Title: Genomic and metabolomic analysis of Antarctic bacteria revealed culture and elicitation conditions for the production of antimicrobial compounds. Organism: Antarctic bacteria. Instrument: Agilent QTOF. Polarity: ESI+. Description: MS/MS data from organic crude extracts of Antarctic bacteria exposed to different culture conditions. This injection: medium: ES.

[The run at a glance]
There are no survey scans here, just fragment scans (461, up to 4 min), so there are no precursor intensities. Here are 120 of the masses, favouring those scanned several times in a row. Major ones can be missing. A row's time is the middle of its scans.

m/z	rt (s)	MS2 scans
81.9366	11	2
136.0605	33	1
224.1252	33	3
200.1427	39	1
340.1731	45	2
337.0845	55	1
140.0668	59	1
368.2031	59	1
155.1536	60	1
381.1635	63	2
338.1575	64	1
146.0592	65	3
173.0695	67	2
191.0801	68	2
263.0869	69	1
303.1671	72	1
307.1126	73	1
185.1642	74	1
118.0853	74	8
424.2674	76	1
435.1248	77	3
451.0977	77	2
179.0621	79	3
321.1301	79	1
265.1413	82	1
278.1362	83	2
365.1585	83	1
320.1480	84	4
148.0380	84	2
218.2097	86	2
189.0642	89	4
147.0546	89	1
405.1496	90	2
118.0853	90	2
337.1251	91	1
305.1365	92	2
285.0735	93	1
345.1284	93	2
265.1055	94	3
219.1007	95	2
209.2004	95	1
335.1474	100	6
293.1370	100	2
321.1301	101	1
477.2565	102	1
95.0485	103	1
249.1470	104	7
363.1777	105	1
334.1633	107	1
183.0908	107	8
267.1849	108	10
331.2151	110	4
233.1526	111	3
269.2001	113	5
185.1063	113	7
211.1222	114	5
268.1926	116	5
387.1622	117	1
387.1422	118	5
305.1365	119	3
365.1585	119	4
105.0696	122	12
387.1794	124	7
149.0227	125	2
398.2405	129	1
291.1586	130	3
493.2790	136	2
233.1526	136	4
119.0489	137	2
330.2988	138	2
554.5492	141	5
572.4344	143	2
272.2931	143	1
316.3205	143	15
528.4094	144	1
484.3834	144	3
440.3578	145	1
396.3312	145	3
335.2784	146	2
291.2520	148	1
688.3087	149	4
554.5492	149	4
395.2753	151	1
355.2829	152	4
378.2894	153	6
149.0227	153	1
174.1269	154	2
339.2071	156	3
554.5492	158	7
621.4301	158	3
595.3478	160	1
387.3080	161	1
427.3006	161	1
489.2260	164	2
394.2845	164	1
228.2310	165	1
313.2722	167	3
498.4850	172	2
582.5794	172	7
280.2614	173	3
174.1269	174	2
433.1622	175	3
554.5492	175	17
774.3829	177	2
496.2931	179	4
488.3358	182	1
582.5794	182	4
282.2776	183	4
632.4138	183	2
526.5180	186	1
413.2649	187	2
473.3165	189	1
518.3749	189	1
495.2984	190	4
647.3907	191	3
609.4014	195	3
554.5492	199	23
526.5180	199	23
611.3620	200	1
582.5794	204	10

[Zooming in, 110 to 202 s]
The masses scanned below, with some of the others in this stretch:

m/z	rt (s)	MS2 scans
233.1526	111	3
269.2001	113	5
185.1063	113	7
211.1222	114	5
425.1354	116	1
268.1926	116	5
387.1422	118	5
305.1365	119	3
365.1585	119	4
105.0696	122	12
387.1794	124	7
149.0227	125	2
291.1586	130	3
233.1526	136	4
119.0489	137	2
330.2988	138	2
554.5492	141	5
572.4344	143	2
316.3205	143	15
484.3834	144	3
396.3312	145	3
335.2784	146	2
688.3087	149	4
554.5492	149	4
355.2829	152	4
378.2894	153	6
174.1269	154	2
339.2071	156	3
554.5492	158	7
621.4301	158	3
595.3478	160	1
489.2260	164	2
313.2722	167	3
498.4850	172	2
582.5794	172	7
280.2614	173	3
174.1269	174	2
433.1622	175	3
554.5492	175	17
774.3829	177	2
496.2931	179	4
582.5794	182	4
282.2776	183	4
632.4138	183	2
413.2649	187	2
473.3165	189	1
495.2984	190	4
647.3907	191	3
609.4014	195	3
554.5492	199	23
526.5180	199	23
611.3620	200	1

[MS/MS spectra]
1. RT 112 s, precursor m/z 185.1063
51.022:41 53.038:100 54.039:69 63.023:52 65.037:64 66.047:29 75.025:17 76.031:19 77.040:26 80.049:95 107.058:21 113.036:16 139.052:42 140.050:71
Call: Ion C12H13N2+, likely [M+H]+ of C12H12N2; structure open.
Assigned peaks: 140.050 C10H6N+ (C2H7N lost); 139.052 C11H7+ (CH6N2 lost); 80.049 C5H6N+; 77.040 C6H5+; 65.037 C5H5+; 63.023 C5H3+; 53.038 C4H5+; 51.022 C4H3+

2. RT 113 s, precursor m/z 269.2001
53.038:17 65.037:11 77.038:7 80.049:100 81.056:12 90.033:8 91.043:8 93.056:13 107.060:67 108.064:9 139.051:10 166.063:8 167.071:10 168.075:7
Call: [M+H]+ of C18H24N2, probably 6PPD, CC(C)CC(C)Nc1ccc(Nc2ccccc2)cc1. Likely class: Organonitrogen compounds.
Assigned peaks: 107.060 C6H7N2+; 90.033 C6H4N+; 80.049 C5H6N+; 77.038 C6H5+ phenyl; 65.037 C5H5+; 53.038 C4H5+
Candidates for C18H24N2 [M+H]+, with the chance of each: 0.88 6PPD, CC(C)CC(C)Nc1ccc(Nc2ccccc2)cc1; 0.04 4-N-hexan-2-yl-1-N-phenylbenzene-1,4-diamine, CCCCC(C)Nc1ccc(Nc2ccccc2)cc1; 0.08 not listed

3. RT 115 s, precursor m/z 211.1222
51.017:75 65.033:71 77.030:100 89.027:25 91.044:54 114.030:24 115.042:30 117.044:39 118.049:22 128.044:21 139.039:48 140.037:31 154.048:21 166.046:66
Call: Tentative composition C14H15N2+. This scan alone may not settle the call. Much of the strong signal is not assigned to this ion.

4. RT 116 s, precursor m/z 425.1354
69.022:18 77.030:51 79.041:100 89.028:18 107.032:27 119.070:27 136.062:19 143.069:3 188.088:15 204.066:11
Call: Low-mass fragments fit 107.032 C3H7O4+. Formula candidates: C19H25N2O7S+, score 0.10. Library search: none.

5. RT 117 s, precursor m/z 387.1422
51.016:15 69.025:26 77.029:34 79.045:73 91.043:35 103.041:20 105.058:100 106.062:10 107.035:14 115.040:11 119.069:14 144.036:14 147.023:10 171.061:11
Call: Tentative composition C19H24NaO7+. Another ion of the same compound would help confirm this. Much of the strong signal is not assigned to this ion.

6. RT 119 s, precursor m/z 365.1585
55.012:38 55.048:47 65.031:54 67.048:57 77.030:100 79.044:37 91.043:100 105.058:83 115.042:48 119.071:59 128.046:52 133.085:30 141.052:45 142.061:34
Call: Tentative composition C19H25O7+. This scan alone may not settle the call. Much of the strong signal is not assigned to this ion.

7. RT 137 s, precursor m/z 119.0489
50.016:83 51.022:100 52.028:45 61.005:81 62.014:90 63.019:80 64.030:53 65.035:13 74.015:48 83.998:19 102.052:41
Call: Ion C8H7O+, likely [M+H]+ of C8H6O; structure open.
Assigned peaks: 51.022 C4H3+ (C4H4O lost)

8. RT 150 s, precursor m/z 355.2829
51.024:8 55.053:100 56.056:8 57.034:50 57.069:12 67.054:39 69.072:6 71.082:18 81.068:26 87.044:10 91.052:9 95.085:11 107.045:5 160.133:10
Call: The ion is C21H39O4+.
Assigned peaks: 95.085 C7H11+; 91.052 C7H7+; 87.044 C4H7O2+; 67.054 C5H7+; 57.069 C4H9+; 57.034 C3H5O+; 55.053 C4H7+; 51.024 C4H3+

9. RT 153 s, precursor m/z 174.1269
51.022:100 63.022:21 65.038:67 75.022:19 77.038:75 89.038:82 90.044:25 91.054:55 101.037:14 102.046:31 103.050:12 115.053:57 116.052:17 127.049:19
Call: The ion is C12H16N+.
Assigned peaks: 115.053 C9H7+ (C3H9N lost); 101.037 C8H5+ (C4H11N lost); 91.054 C7H7+ (C5H9N lost); 89.038 C7H5+ (C5H11N lost); 77.038 C6H5+ (C6H11N lost); 65.038 C5H5+; 63.022 C5H3+; 51.022 C4H3+

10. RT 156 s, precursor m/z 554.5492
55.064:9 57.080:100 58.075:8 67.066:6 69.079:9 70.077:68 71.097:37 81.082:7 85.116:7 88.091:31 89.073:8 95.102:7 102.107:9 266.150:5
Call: Tentative composition C35H72NO3+. This scan alone may not settle the call. Much of the strong signal is not assigned to this ion.

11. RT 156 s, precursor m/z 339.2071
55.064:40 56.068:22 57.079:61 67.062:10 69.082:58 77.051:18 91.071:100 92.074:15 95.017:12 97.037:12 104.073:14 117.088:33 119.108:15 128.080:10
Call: Tentative composition C21H27N2O2+. This scan alone may not settle the call. Much of the strong signal is not assigned to this ion.

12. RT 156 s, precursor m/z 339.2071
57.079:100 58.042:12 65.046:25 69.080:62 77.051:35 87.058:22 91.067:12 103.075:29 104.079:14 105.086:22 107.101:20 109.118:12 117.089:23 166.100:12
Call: Tentative composition C21H27N2O2+. This scan alone may not settle the call. Much of the strong signal is not assigned to this ion.

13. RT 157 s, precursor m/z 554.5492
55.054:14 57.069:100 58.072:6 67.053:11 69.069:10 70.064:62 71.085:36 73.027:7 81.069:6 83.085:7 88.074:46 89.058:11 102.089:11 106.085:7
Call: Tentative composition C35H72NO3+.
Assigned peaks: 83.085 C6H11+; 81.069 C6H9+; 73.027 C3H5O2+; 71.085 C5H11+; 69.069 C5H9+; 67.053 C5H7+; 57.069 C4H9+; 55.054 C4H7+

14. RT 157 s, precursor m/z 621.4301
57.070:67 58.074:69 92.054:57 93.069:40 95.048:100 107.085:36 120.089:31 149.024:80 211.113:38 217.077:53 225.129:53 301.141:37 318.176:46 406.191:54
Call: Low-mass fragments fit 107.085 C8H11+, 57.070 C4H9+. Formula: undetermined. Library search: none.

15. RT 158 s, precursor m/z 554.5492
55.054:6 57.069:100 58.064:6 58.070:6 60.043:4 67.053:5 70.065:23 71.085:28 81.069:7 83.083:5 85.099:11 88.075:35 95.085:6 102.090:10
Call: Tentative composition C35H72NO3+.
Assigned peaks: 95.085 C7H11+; 85.099 C6H13+; 81.069 C6H9+; 71.085 C5H11+; 67.053 C5H7+; 57.069 C4H9+; 55.054 C4H7+

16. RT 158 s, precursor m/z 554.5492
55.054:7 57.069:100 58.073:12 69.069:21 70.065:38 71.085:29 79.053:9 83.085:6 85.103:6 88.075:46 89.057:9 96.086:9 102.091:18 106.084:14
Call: Tentative composition C35H72NO3+.
Assigned peaks: 83.085 C6H11+; 79.053 C6H7+; 71.085 C5H11+; 69.069 C5H9+; 57.069 C4H9+; 55.054 C4H7+

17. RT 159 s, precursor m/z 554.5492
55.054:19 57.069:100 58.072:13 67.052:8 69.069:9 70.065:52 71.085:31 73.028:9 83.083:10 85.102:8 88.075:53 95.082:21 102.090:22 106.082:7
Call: Tentative composition C35H72NO3+.
Assigned peaks: 85.102 C6H13+; 73.028 C3H5O2+; 71.085 C5H11+; 69.069 C5H9+; 57.069 C4H9+; 55.054 C4H7+

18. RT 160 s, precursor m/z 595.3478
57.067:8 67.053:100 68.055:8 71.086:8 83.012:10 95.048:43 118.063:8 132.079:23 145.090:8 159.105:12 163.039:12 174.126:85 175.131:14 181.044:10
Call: Low-mass fragments fit 71.086 C5H11+. Formula: undetermined. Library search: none.

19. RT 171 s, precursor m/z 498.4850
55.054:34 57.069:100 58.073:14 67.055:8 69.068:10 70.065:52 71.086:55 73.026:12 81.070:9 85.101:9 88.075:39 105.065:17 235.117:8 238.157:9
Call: The ion is C31H64NO3+.
Assigned peaks: 85.101 C6H13+; 81.070 C6H9+; 71.086 C5H11+; 69.068 C5H9+; 67.055 C5H7+; 57.069 C4H9+; 55.054 C4H7+

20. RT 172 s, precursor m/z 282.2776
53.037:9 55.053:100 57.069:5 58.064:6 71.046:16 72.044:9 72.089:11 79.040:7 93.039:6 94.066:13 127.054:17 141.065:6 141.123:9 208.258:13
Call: The ion is C18H36NO+. Possibly formed in the source.
Assigned peaks: 94.066 C6H8N+; 72.044 C3H6NO+; 58.064 C3H8N+; 57.069 C4H9+; 55.053 C4H7+; 53.037 C4H5+

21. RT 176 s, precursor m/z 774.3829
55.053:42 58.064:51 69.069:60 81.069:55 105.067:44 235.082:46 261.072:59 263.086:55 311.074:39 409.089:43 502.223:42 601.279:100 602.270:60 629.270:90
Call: Low-mass fragments fit 69.069 C5H9+, 58.064 C3H8N+, 55.053 C4H7+. Formula: undetermined. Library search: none.

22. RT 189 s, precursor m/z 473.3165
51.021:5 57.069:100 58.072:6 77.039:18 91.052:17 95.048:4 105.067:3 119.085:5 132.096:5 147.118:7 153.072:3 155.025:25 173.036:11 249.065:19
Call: The ion is C29H46O3P+. Likely class: Benzene and substituted derivatives.
Assigned peaks: 249.065 C13H14O3P+; 147.118 C11H15+; 119.085 C9H11+; 77.039 C6H5+; 57.069 C4H9+; 51.021 C4H3+

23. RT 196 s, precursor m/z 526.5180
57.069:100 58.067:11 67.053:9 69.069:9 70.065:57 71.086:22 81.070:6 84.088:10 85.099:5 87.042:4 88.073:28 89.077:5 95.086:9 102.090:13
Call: The ion is C33H68NO3+.
Assigned peaks: 95.086 C7H11+; 87.042 C4H7O2+; 85.099 C6H13+; 81.070 C6H9+; 71.086 C5H11+; 69.069 C5H9+; 67.053 C5H7+; 57.069 C4H9+

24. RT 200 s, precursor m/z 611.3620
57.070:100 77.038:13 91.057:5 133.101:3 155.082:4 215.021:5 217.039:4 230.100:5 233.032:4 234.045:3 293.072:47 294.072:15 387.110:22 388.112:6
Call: Ion C40H52O3P+, likely [M+H]+ of C40H51O3P; structure open. Likely class: Benzene and substituted derivatives.
Assigned peaks: 387.110 C24H20O3P+; 155.082 C5H16O3P+; 77.038 C6H5+; 57.070 C4H9+
Candidates for C40H51O3P [M+H]+, with the chance of each: 0.07 CC(C)(C)c1ccc(OP(=O)(Oc2ccc(C(C)(C)C)cc2C(C)(C)C)c2ccc(-c3ccccc3)cc2)c(C(C)(C)C)c1; 0.05 CC(C)(C)c1ccc(OP(Oc2ccccc2-c2ccccc2)Oc2ccc(C(C)(C)C)cc2C(C)(C)C)c(C(C)(C)C)c1 (in silico); 0.03 CC(C)(C)c1ccc(OP(Oc2ccc(-c3ccccc3)cc2)Oc2ccc(C(C)(C)C)cc2C(C)(C)C)c(C(C)(C)C)c1 (in silico); 0.85 not listed

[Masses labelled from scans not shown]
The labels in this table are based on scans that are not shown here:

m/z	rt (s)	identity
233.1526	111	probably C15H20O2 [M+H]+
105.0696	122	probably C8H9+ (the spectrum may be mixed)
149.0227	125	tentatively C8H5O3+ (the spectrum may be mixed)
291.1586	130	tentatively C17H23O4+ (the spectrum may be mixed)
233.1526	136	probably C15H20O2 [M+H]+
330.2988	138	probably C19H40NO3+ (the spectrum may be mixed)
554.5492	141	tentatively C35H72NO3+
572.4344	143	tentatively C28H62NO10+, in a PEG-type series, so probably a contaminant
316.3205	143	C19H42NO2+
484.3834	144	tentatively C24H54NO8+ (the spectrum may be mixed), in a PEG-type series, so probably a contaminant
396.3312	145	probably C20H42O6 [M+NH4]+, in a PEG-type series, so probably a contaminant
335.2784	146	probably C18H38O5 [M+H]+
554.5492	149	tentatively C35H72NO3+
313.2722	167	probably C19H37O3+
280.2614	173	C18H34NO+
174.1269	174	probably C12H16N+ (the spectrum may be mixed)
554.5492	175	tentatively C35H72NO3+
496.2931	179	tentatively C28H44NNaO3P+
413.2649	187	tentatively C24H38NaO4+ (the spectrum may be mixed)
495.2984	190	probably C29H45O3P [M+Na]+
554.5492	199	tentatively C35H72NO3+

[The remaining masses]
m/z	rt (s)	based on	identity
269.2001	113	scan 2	likely 6PPD, C18H24N2 [M+H]+, usually a lab contaminant
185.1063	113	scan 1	probably C12H12N2 [M+H]+
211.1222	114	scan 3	tentatively C14H15N2+ (the spectrum may be mixed)
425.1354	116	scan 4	no label
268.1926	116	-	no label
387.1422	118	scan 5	tentatively C19H24NaO7+ (the spectrum may be mixed)
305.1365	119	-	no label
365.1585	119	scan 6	tentatively C19H25O7+ (the spectrum may be mixed)
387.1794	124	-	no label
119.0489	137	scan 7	probably C8H6O [M+H]+
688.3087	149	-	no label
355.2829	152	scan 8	C21H39O4+
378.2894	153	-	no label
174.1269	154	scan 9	C12H16N+
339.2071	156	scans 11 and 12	tentatively C21H27N2O2+ (the spectrum may be mixed)
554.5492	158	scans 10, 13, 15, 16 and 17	tentatively C35H72NO3+ (the spectrum may be mixed)
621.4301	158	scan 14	no label
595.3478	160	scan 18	no label
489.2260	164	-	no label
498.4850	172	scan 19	C31H64NO3+
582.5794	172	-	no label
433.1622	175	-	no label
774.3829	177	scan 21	no label
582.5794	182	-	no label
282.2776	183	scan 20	C18H36NO+
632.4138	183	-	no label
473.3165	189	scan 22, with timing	probably [M+H]+ of the molecule that gives 495.2984 (C29H45O3P)
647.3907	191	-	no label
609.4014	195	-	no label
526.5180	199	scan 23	C33H68NO3+
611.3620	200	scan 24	probably C40H51O3P [M+H]+

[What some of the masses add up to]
- At 190 s, 2 masses probably come from one molecule, C29H45O3P: 495.2984 [M+Na]+ and 473.3165 [M+H]+.